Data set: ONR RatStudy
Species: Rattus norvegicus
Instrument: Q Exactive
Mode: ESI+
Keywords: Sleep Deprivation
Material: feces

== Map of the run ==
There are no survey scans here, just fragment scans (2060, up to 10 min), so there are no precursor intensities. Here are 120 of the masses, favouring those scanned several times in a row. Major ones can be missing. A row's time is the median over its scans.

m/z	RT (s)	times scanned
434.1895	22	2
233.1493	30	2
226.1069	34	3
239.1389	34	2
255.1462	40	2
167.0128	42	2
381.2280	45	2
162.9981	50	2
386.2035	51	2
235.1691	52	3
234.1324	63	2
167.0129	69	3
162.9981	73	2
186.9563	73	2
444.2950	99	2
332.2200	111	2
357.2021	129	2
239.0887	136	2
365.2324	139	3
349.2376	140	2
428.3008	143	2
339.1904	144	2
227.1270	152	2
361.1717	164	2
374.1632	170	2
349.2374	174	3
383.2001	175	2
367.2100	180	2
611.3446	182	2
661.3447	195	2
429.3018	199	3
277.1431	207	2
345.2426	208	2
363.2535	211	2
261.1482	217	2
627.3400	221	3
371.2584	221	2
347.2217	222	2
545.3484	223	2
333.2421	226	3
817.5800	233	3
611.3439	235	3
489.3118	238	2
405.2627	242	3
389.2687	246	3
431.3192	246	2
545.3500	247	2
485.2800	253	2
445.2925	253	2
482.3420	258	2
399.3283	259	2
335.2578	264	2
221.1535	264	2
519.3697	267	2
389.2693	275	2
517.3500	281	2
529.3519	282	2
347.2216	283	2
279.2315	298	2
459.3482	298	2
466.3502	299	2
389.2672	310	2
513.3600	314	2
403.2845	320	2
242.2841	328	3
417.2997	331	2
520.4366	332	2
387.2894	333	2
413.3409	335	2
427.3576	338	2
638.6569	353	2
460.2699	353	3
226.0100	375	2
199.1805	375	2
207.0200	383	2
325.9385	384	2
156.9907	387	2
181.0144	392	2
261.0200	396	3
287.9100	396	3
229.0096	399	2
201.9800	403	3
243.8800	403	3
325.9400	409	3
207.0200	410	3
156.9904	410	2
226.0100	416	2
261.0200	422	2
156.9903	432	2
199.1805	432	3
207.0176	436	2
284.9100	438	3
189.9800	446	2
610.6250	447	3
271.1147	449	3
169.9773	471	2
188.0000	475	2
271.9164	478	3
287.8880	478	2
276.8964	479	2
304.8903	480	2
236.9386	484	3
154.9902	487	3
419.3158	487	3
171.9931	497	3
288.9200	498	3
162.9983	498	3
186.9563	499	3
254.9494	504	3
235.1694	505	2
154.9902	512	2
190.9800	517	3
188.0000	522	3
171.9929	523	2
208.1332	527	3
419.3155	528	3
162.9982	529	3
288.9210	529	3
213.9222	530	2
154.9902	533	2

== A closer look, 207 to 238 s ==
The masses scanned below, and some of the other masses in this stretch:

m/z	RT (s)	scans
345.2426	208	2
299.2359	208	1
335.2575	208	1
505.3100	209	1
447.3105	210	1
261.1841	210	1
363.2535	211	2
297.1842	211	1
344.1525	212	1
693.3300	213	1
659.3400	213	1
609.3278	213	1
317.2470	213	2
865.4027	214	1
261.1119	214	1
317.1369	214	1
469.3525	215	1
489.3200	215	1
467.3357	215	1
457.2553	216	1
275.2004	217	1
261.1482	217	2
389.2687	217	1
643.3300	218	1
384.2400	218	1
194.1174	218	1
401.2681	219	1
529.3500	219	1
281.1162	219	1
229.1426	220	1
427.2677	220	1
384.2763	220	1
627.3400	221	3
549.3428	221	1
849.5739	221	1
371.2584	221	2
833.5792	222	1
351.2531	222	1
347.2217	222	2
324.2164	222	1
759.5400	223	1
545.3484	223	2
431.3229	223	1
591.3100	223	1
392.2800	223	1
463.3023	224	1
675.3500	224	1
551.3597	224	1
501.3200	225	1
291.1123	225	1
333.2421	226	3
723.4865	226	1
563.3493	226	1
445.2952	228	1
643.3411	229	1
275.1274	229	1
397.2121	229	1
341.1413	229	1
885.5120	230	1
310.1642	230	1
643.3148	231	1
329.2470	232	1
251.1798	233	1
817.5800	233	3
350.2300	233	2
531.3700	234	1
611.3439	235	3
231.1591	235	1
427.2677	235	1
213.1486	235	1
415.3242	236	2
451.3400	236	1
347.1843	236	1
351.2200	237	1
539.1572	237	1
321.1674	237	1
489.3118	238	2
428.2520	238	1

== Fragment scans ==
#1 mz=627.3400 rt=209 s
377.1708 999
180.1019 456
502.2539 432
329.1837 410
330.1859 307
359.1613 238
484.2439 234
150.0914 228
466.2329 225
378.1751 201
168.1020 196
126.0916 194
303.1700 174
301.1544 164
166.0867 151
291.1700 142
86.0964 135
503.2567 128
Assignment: C33H47N4O8+; most likely C33H46N4O8 as [M+H]+. No structure assigned. Class: Tetrapyrroles and derivatives.
Peak assignments:
m/z 86.0964 C5H12N+
m/z 126.0916 C7H12NO+
m/z 150.0914 C9H12NO+
m/z 166.0867 C9H12NO2+
m/z 168.1020 C9H14NO2+
m/z 180.1019 C10H14NO2+
m/z 291.1700 C16H23N2O3+
m/z 301.1544 C17H21N2O3+
m/z 303.1700 C17H23N2O3+
m/z 359.1613 C19H23N2O5+
m/z 377.1708 C19H25N2O6+
m/z 466.2329 C26H32N3O5+
m/z 484.2439 C26H34N3O6+
m/z 502.2539 C26H36N3O7+

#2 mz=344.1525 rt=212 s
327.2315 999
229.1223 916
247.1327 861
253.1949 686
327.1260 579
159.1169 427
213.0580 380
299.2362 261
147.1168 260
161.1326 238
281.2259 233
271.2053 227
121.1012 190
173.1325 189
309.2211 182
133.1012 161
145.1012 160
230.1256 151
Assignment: C16H26NO5S+; most likely C16H22O5S as [M+NH4]+. No structure assigned.
Peak assignments:
m/z 133.1012 C10H13+
m/z 145.1012 C11H13+
m/z 147.1168 C11H15+
m/z 159.1169 C12H15+
m/z 161.1326 C12H17+
m/z 173.1325 C13H17+
m/z 213.0580 C10H13O3S+
m/z 229.1223 C15H17O2+
m/z 247.1327 C15H19O3+
m/z 327.1260 C16H23O5S+ loss of NH3

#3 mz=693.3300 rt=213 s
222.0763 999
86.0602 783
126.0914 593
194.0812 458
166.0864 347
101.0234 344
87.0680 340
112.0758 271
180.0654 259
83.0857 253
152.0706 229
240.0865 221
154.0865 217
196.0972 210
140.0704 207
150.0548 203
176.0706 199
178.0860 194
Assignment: Low-mass fragments fit 101.0234 C4H5O3+, 86.0602 C4H8NO+, 83.0857 C6H11+. No confident formula. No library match.

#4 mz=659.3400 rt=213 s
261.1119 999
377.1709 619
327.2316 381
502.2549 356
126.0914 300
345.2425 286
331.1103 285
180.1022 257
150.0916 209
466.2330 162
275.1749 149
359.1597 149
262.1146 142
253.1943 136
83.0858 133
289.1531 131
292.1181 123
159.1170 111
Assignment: Low-mass fragments fit 159.1170 C12H15+, 83.0858 C6H11+. No confident formula. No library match.

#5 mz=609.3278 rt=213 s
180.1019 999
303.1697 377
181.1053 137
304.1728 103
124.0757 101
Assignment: Tentative composition C33H45N4O7+. Class: Tetrapyrroles and derivatives.
Peak assignments:
m/z 124.0757 C7H10NO+
m/z 180.1019 C10H14NO2+
m/z 303.1697 C17H23N2O3+

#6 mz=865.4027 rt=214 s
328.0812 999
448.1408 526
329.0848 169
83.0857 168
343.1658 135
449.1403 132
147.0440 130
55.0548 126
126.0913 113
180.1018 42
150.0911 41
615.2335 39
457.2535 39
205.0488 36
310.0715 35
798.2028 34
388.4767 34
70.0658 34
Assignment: Low-mass fragments fit 83.0857 C6H11+, 55.0548 C4H7+. No confident formula. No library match.

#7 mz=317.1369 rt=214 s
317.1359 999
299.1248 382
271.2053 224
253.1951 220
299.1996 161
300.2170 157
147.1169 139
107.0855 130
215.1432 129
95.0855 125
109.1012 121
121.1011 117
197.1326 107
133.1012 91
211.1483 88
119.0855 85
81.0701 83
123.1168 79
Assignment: C16H22NaO5+; most likely C16H22O5 as [M+Na]+. No structure assigned.
Peak assignments:
m/z 81.0701 C6H9+
m/z 95.0855 C7H11+
m/z 107.0855 C8H11+
m/z 109.1012 C8H13+
m/z 119.0855 C9H11+
m/z 123.1168 C9H15+
m/z 133.1012 C10H13+
m/z 147.1169 C11H15+
m/z 197.1326 C15H17+
m/z 215.1432 C15H19O+
m/z 299.1248 C16H20NaO4+ loss of H2O
m/z 317.1359 C16H22NaO5+ precursor

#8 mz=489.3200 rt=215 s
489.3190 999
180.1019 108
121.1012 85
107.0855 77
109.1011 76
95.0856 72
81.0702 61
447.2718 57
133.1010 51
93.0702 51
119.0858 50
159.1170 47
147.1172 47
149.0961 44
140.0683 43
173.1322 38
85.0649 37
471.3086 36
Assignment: C27H46NaO6+; most likely C27H46O6 as [M+Na]+. No structure assigned.
Peak assignments:
m/z 81.0702 C6H9+
m/z 85.0649 C5H9O+
m/z 93.0702 C7H9+
m/z 95.0856 C7H11+
m/z 107.0855 C8H11+
m/z 109.1011 C8H13+
m/z 119.0858 C9H11+
m/z 133.1010 C10H13+
m/z 147.1172 C11H15+
m/z 149.0961 C10H13O+
m/z 159.1170 C12H15+
m/z 173.1322 C13H17+
m/z 447.2718 C24H40NaO6+ loss of C3H6
m/z 471.3086 C27H44NaO5+ loss of H2O
m/z 489.3190 C27H46NaO6+ precursor

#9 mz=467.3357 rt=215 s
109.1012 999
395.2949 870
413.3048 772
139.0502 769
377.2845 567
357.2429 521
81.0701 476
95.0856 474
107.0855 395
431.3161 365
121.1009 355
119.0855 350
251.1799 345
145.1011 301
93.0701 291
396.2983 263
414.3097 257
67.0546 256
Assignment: Appears at about the same time as scan 8, and together they fit one molecule, C27H46O6, as [M+Na]+ there and [M+H]+ here. The ion is then C27H47O6+.
Peak assignments:
m/z 67.0546 C5H7+
m/z 81.0701 C6H9+
m/z 93.0701 C7H9+
m/z 95.0856 C7H11+
m/z 107.0855 C8H11+
m/z 109.1012 C8H13+
m/z 119.0855 C9H11+
m/z 145.1011 C11H13+
m/z 251.1799 C19H23+
m/z 377.2845 C27H37O+
m/z 395.2949 C27H39O2+
m/z 413.3048 C27H41O3+ loss of 3 H2O
m/z 431.3161 C27H43O4+ loss of 2 H2O

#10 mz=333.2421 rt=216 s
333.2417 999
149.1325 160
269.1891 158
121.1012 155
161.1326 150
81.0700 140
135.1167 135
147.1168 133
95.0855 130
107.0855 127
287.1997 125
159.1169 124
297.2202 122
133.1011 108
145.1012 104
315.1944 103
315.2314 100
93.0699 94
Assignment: Level 3: related to the [M+H]+ ion of 11-Keto-pregnanediol, CC(O)C1CCC2C3CCC4CC(O)CCC4(C)C3C(=O)CC12C, with -H2 (-2.0157 Da). So [M+H]+ of C21H32O3. The scaffold is a hypothesis.
Peak assignments:
m/z 93.0699 C7H9+
m/z 95.0855 C7H11+
m/z 107.0855 C8H11+
m/z 133.1011 C10H13+
m/z 135.1167 C10H15+
m/z 145.1012 C11H13+
m/z 147.1168 C11H15+
m/z 149.1325 C11H17+
m/z 159.1169 C12H15+
m/z 161.1326 C12H17+
m/z 297.2202 C21H29O+ loss of 2 H2O
m/z 315.2314 C21H31O2+ loss of H2O
m/z 333.2417 C21H33O3+ precursor

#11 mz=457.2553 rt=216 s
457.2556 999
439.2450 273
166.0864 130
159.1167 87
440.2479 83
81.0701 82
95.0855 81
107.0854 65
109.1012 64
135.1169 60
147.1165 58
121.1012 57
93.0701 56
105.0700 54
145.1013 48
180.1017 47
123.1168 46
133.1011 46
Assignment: C25H38NaO6+; most likely C25H38O6 as [M+Na]+. No structure assigned. This scan alone may not settle the call.
Peak assignments:
m/z 81.0701 C6H9+
m/z 93.0701 C7H9+
m/z 95.0855 C7H11+
m/z 105.0700 C8H9+
m/z 107.0854 C8H11+
m/z 109.1012 C8H13+
m/z 123.1168 C9H15+
m/z 133.1011 C10H13+
m/z 135.1169 C10H15+
m/z 145.1013 C11H13+
m/z 147.1165 C11H15+
m/z 159.1167 C12H15+
m/z 439.2450 C25H36NaO5+ loss of H2O
m/z 457.2556 C25H38NaO6+ precursor

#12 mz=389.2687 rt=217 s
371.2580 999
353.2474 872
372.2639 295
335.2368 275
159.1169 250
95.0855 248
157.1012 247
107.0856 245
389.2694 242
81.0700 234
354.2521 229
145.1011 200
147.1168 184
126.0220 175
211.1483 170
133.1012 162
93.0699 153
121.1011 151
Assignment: Ion formula C24H37O4+; adduct and structure open.
Peak assignments:
m/z 81.0700 C6H9+
m/z 93.0699 C7H9+
m/z 95.0855 C7H11+
m/z 107.0856 C8H11+
m/z 133.1012 C10H13+
m/z 145.1011 C11H13+
m/z 147.1168 C11H15+
m/z 157.1012 C12H13+
m/z 159.1169 C12H15+
m/z 211.1483 C16H19+
m/z 335.2368 C24H31O+ loss of 3 H2O
m/z 353.2474 C24H33O2+ loss of 2 H2O
m/z 371.2580 C24H35O3+ loss of H2O
m/z 389.2694 C24H37O4+ precursor

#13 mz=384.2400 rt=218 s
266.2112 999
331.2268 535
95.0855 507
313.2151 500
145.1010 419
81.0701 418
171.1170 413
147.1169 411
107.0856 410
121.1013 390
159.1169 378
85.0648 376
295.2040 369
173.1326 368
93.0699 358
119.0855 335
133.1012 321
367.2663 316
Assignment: Tentative composition C20H34NO6+. This scan alone may not settle the call.
Peak assignments:
m/z 81.0701 C6H9+
m/z 85.0648 C5H9O+
m/z 93.0699 C7H9+
m/z 95.0855 C7H11+
m/z 107.0856 C8H11+
m/z 119.0855 C9H11+
m/z 133.1012 C10H13+
m/z 145.1010 C11H13+
m/z 147.1169 C11H15+
m/z 159.1169 C12H15+
m/z 171.1170 C13H15+
m/z 173.1326 C13H17+
m/z 266.2112 C16H28NO2+

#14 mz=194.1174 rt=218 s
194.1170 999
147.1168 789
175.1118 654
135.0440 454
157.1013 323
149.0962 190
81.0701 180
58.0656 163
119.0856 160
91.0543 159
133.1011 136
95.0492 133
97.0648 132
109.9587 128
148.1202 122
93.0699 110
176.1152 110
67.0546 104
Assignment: Tentative composition C11H16NO2+.
Peak assignments:
m/z 58.0656 C3H8N+
m/z 67.0546 C5H7+
m/z 81.0701 C6H9+
m/z 91.0543 C7H7+
m/z 93.0699 C7H9+
m/z 95.0492 C6H7O+ loss of C5H9NO
m/z 97.0648 C6H9O+ loss of C5H7NO
m/z 119.0856 C9H11+ loss of C2H5NO2
m/z 133.1011 C10H13+ loss of CH3NO2
m/z 135.0440 C8H7O2+ loss of C3H9N
m/z 149.0962 C10H13O+ loss of CH3NO
m/z 194.1170 C11H16NO2+ precursor

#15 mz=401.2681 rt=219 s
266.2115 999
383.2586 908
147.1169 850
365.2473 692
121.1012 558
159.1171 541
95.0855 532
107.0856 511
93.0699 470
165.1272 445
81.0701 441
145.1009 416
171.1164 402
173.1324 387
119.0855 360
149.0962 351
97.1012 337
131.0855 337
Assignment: C25H37O4+; most likely C25H36O4 as [M+H]+. No structure assigned.
Peak assignments:
m/z 81.0701 C6H9+
m/z 93.0699 C7H9+
m/z 95.0855 C7H11+
m/z 97.1012 C7H13+
m/z 107.0856 C8H11+
m/z 119.0855 C9H11+
m/z 131.0855 C10H11+
m/z 145.1009 C11H13+
m/z 147.1169 C11H15+
m/z 149.0962 C10H13O+
m/z 159.1171 C12H15+
m/z 165.1272 C11H17O+
m/z 171.1164 C13H15+
m/z 173.1324 C13H17+
m/z 365.2473 C25H33O2+ loss of 2 H2O
m/z 383.2586 C25H35O3+ loss of H2O

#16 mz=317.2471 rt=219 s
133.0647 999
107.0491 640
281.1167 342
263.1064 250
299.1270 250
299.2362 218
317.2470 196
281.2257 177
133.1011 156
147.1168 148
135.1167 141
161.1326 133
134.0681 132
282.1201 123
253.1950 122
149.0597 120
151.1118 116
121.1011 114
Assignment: Ion formula C21H33O2+; adduct and structure open.
Peak assignments:
m/z 107.0491 C7H7O+
m/z 133.0647 C9H9O+
m/z 133.1011 C10H13+
m/z 135.1167 C10H15+
m/z 147.1168 C11H15+
m/z 149.0597 C9H9O2+
m/z 151.1118 C10H15O+
m/z 161.1326 C12H17+
m/z 253.1950 C19H25+
m/z 281.2257 C21H29+ loss of 2 H2O
m/z 299.2362 C21H31O+ loss of H2O
m/z 317.2470 C21H33O2+ precursor

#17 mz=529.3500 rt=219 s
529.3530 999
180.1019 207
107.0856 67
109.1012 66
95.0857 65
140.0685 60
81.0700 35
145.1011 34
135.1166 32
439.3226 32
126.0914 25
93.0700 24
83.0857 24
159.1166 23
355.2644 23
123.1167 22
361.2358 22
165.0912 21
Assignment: Low-mass fragments fit 159.1166 C12H15+, 145.1011 C11H13+, 135.1166 C10H15+, 123.1167 C9H15+, 109.1012 C8H13+, 107.0856 C8H11+, 95.0857 C7H11+, 93.0700 C7H9+, 83.0857 C6H11+, 81.0700 C6H9+. No confident formula. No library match.

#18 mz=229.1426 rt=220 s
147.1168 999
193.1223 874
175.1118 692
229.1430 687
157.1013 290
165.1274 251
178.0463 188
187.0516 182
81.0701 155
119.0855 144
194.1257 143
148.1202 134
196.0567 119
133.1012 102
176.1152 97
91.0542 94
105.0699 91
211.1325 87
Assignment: Likely the lipid FA 12:2;O2 (C12H20O4, [M+H]+).
Peak assignments:
m/z 81.0701 C6H9+
m/z 91.0542 C7H7+
m/z 105.0699 C8H9+
m/z 119.0855 C9H11+
m/z 133.1012 C10H13+
m/z 147.1168 C11H15+
m/z 157.1013 C12H13+
m/z 165.1274 C11H17O+ loss of CH2O2 + H2O
m/z 175.1118 C12H15O+ loss of 3 H2O
m/z 193.1223 C12H17O2+ loss of 2 H2O
m/z 211.1325 C12H19O3+ loss of H2O
m/z 229.1430 C12H21O4+ precursor

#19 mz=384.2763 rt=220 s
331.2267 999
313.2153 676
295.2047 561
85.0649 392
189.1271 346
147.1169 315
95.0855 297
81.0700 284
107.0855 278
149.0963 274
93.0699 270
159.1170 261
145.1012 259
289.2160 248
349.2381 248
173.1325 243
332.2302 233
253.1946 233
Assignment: C21H38NO5+; most likely C21H34O5 as [M+NH4]+. No structure assigned. Class: Steroids and steroid derivatives.
Peak assignments:
m/z 81.0700 C6H9+
m/z 85.0649 C5H9O+
m/z 93.0699 C7H9+
m/z 95.0855 C7H11+
m/z 107.0855 C8H11+
m/z 145.1012 C11H13+
m/z 147.1169 C11H15+
m/z 149.0963 C10H13O+
m/z 159.1170 C12H15+
m/z 173.1325 C13H17+
m/z 189.1271 C13H17O+
m/z 253.1946 C19H25+
m/z 289.2160 C19H29O2+
m/z 295.2047 C21H27O+
m/z 313.2153 C21H29O2+
m/z 331.2267 C21H31O3+ loss of 2 H2O + NH3
m/z 349.2381 C21H33O4+ loss of H2O + NH3

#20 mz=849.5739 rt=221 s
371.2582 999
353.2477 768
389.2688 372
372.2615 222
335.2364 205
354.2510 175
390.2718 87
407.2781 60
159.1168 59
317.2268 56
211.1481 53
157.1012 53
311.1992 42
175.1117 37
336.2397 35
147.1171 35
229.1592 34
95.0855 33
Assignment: Ion formula C48H81O12+; adduct and structure open. Class: Steroids and steroid derivatives.
Peak assignments:
m/z 157.1012 C12H13+
m/z 159.1168 C12H15+
m/z 211.1481 C16H19+
m/z 311.1992 C21H27O2+
m/z 317.2268 C24H29+
m/z 335.2364 C24H31O+
m/z 353.2477 C24H33O2+
m/z 371.2582 C24H35O3+
m/z 389.2688 C24H37O4+
m/z 407.2781 C24H39O5+

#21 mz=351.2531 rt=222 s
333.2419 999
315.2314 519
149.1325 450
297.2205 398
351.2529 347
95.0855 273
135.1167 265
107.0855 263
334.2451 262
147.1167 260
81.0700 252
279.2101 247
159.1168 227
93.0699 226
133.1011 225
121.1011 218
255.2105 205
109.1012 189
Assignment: Level 3: related to the [M+H]+ ion of Alfaxalone, CC(=O)C1CCC2C3CCC4CC(O)CCC4(C)C3C(=O)CC12C, with +H2O (+18.0106 Da). Ion formula C21H35O4+. The link is tentative.
Peak assignments:
m/z 81.0700 C6H9+
m/z 93.0699 C7H9+
m/z 95.0855 C7H11+
m/z 107.0855 C8H11+
m/z 109.1012 C8H13+
m/z 133.1011 C10H13+
m/z 135.1167 C10H15+
m/z 147.1167 C11H15+
m/z 149.1325 C11H17+
m/z 159.1168 C12H15+
m/z 255.2105 C19H27+
m/z 279.2101 C21H27+
m/z 297.2205 C21H29O+ loss of 3 H2O
m/z 315.2314 C21H31O2+ loss of 2 H2O
m/z 333.2419 C21H33O3+ loss of H2O
m/z 351.2529 C21H35O4+ precursor

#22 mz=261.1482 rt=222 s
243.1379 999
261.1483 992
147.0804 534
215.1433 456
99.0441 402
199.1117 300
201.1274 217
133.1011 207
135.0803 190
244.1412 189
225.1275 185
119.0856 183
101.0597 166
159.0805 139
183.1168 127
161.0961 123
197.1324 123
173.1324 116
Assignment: Ion formula C16H21O3+; adduct and structure open.
Peak assignments:
m/z 99.0441 C5H7O2+
m/z 101.0597 C5H9O2+
m/z 119.0856 C9H11+
m/z 133.1011 C10H13+
m/z 135.0803 C9H11O+
m/z 147.0804 C10H11O+
m/z 159.0805 C11H11O+
m/z 161.0961 C11H13O+
m/z 173.1324 C13H17+ loss of C3H4O3
m/z 183.1168 C14H15+ loss of C2H6O3
m/z 197.1324 C15H17+ loss of CH2O2 + H2O
m/z 199.1117 C14H15O+ loss of C2H6O2
m/z 201.1274 C14H17O+ loss of C2H4O2
m/z 215.1433 C15H19O+ loss of CH2O2
m/z 225.1275 C16H17O+ loss of 2 H2O
m/z 243.1379 C16H19O2+ loss of H2O
m/z 261.1483 C16H21O3+ precursor

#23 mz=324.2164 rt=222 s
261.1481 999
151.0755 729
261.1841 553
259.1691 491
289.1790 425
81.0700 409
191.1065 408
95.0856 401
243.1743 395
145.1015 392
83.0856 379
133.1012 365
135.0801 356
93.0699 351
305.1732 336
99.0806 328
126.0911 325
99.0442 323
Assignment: Ion formula C18H30NO4+; adduct and structure open.
Peak assignments:
m/z 81.0700 C6H9+
m/z 83.0856 C6H11+
m/z 93.0699 C7H9+
m/z 95.0856 C7H11+
m/z 99.0442 C5H7O2+
m/z 99.0806 C6H11O+
m/z 133.1012 C10H13+
m/z 135.0801 C9H11O+
m/z 145.1015 C11H13+
m/z 151.0755 C9H11O2+
m/z 191.1065 C12H15O2+
m/z 243.1743 C17H23O+
m/z 259.1691 C17H23O2+
m/z 261.1481 C16H21O3+
m/z 261.1841 C17H25O2+ loss of CH5NO2
m/z 289.1790 C18H25O3+ loss of H2O + NH3

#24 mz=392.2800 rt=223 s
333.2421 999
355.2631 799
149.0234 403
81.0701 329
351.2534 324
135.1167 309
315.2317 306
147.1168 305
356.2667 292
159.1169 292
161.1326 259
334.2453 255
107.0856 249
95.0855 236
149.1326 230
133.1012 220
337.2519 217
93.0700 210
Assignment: Ion formula C23H38NO4+; adduct and structure open. Class: Steroids and steroid derivatives.
Peak assignments:
m/z 81.0701 C6H9+
m/z 93.0700 C7H9+
m/z 95.0855 C7H11+
m/z 107.0856 C8H11+
m/z 133.1012 C10H13+
m/z 135.1167 C10H15+
m/z 147.1168 C11H15+
m/z 149.0234 C8H5O3+
m/z 149.1326 C11H17+
m/z 159.1169 C12H15+
m/z 161.1326 C12H17+
m/z 315.2317 C21H31O2+ loss of C2H7NO2
m/z 333.2421 C21H33O3+ loss of C2H5NO
m/z 351.2534 C21H35O4+ loss of C2H3N

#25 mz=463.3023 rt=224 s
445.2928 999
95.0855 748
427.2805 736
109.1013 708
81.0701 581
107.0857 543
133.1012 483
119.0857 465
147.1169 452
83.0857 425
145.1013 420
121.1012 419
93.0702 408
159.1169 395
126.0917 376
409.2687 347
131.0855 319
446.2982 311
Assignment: Ion formula C27H43O6+; adduct and structure open.
Peak assignments:
m/z 81.0701 C6H9+
m/z 83.0857 C6H11+
m/z 93.0702 C7H9+
m/z 95.0855 C7H11+
m/z 107.0857 C8H11+
m/z 109.1013 C8H13+
m/z 119.0857 C9H11+
m/z 131.0855 C10H11+
m/z 133.1012 C10H13+
m/z 145.1013 C11H13+
m/z 147.1169 C11H15+
m/z 159.1169 C12H15+
m/z 445.2928 C27H41O5+ loss of H2O

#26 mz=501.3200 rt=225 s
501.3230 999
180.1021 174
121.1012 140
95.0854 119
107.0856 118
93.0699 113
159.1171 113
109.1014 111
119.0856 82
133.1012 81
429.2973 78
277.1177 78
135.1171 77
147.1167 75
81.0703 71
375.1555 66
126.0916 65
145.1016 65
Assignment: Tentative composition C30H45O6+. This scan alone may not settle the call.
Peak assignments:
m/z 81.0703 C6H9+
m/z 93.0699 C7H9+
m/z 95.0854 C7H11+
m/z 107.0856 C8H11+
m/z 109.1014 C8H13+
m/z 119.0856 C9H11+
m/z 133.1012 C10H13+
m/z 135.1171 C10H15+
m/z 145.1016 C11H13+
m/z 147.1167 C11H15+
m/z 159.1171 C12H15+
m/z 429.2973 C27H41O4+ loss of C3H4O2
m/z 501.3230 C30H45O6+ precursor

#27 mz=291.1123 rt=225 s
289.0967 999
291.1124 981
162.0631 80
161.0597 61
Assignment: Tentative formulas, best first: C10H19N4O4S+, score 0.09. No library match.

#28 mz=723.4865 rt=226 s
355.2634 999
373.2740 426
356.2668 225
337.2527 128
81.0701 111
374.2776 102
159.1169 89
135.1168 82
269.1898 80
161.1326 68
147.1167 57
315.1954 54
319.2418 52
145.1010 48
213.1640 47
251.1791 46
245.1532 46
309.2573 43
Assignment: Low-mass fragments fit 161.1326 C12H17+, 159.1169 C12H15+, 147.1167 C11H15+, 135.1168 C10H15+, 81.0701 C6H9+. No confident formula. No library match.

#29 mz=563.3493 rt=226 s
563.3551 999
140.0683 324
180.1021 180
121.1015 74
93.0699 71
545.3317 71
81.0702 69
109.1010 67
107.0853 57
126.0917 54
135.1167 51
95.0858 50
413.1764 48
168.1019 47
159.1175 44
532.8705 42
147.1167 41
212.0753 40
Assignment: Low-mass fragments fit 159.1175 C12H15+, 147.1167 C11H15+, 135.1167 C10H15+, 126.0917 C7H12NO+, 109.1010 C8H13+, 107.0853 C8H11+, 95.0858 C7H11+, 93.0699 C7H9+, 81.0702 C6H9+. No confident formula. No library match.

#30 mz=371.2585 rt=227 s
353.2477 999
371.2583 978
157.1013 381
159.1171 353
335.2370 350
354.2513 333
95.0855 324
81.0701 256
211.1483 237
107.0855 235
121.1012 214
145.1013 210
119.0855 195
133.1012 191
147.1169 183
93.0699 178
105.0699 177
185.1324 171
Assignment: Ion formula C24H35O3+; adduct and structure open. Class: Steroids and steroid derivatives.
Peak assignments:
m/z 81.0701 C6H9+
m/z 93.0699 C7H9+
m/z 95.0855 C7H11+
m/z 105.0699 C8H9+
m/z 107.0855 C8H11+
m/z 119.0855 C9H11+
m/z 133.1012 C10H13+
m/z 145.1013 C11H13+
m/z 147.1169 C11H15+
m/z 157.1013 C12H13+
m/z 159.1171 C12H15+
m/z 185.1324 C14H17+
m/z 211.1483 C16H19+
m/z 335.2370 C24H31O+ loss of 2 H2O
m/z 353.2477 C24H33O2+ loss of H2O
m/z 371.2583 C24H35O3+ precursor

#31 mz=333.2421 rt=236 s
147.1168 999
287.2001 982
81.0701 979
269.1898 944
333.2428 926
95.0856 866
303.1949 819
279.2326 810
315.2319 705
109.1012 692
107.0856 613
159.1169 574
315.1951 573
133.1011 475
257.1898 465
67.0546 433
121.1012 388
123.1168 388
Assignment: Ion formula C21H33O3+; adduct and structure open.
Peak assignments:
m/z 67.0546 C5H7+
m/z 81.0701 C6H9+
m/z 95.0856 C7H11+
m/z 107.0856 C8H11+
m/z 109.1012 C8H13+
m/z 123.1168 C9H15+
m/z 133.1011 C10H13+
m/z 147.1168 C11H15+
m/z 159.1169 C12H15+
m/z 257.1898 C18H25O+ loss of C3H8O2
m/z 269.1898 C19H25O+
m/z 279.2326 C18H31O2+ loss of C3H2O
m/z 287.2001 C19H27O2+ loss of C2H6O
m/z 303.1949 C19H27O3+ loss of C2H6
m/z 315.2319 C21H31O2+ loss of H2O
m/z 333.2428 C21H33O3+ precursor

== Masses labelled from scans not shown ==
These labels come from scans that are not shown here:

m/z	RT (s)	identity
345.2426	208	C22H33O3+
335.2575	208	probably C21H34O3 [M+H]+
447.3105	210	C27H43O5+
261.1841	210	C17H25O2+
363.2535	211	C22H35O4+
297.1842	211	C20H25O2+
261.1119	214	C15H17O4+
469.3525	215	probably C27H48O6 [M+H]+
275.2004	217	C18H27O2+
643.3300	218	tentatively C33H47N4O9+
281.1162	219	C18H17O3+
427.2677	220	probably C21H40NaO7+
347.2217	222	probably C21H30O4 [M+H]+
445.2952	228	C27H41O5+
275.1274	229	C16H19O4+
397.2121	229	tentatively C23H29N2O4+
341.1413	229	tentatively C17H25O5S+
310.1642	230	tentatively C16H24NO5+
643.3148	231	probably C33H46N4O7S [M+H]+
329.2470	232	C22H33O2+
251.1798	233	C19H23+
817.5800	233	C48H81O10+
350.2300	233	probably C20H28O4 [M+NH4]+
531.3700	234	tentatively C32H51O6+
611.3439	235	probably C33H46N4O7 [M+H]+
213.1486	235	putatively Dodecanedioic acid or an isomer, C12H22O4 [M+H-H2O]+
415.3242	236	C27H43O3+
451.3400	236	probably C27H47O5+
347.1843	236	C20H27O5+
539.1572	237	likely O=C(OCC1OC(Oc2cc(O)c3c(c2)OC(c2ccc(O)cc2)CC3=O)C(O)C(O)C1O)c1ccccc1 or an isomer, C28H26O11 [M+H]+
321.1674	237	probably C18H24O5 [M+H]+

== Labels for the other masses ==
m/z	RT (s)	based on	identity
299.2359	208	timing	probably [M+H-2H2O]+ of the molecule that gives 335.2575 (C21H34O3)
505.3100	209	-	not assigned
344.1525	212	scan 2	probably C16H22O5S [M+NH4]+
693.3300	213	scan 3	not assigned
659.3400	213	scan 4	not assigned
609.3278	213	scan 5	tentatively C33H45N4O7+
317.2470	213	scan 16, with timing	probably [M+H-H2O]+ of the molecule that gives 335.2575 (C21H34O3)
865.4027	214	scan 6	not assigned
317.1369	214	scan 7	probably C16H22O5 [M+Na]+
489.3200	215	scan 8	probably C27H46O6 [M+Na]+
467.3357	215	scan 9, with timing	probably [M+H]+ of the molecule that gives 489.3200 (C27H46O6)
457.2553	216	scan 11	probably C25H38O6 [M+Na]+
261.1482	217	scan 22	C16H21O3+
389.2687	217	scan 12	C24H37O4+
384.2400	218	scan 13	tentatively C20H34NO6+
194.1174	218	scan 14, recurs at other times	tentatively C11H16NO2+ (perhaps background, or a peak's tail)
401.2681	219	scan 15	probably C25H36O4 [M+H]+
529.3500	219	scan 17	not assigned
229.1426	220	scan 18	likely FA 12:2;O2, C12H20O4 [M+H]+
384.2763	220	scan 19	probably C21H34O5 [M+NH4]+
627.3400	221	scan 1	probably C33H46N4O8 [M+H]+
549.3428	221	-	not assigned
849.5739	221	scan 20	C48H81O12+
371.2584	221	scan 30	C24H35O3+
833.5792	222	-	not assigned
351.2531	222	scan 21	C21H35O4+
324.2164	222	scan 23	C18H30NO4+
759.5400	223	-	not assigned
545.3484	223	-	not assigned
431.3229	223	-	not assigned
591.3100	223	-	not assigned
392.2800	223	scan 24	C23H38NO4+
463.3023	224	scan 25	C27H43O6+
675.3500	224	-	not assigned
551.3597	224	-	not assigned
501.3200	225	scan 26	tentatively C30H45O6+
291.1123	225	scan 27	not assigned
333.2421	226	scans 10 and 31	probably C21H32O3 [M+H]+
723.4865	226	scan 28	not assigned
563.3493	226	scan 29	not assigned
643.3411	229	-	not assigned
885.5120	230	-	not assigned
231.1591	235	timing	probably [M+H]+ of the molecule that gives 213.1486 (putatively Dodecanedioic acid or an isomer)
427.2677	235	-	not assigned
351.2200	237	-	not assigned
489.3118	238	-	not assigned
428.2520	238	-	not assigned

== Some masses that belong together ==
- At 208 s, 3 masses probably come from one molecule, C21H34O3: 335.2575 [M+H]+, 317.2470 [M+H-H2O]+ and 299.2359 [M+H-2H2O]+.
- At 215 s, 2 masses probably come from one molecule, C27H46O6: 489.3200 [M+Na]+ and 467.3357 [M+H]+.
- At 235 s, 2 masses probably come from one molecule, putatively Dodecanedioic acid or an isomer (C12H22O4): 213.1486 [M+H-H2O]+ and 231.1591 [M+H]+.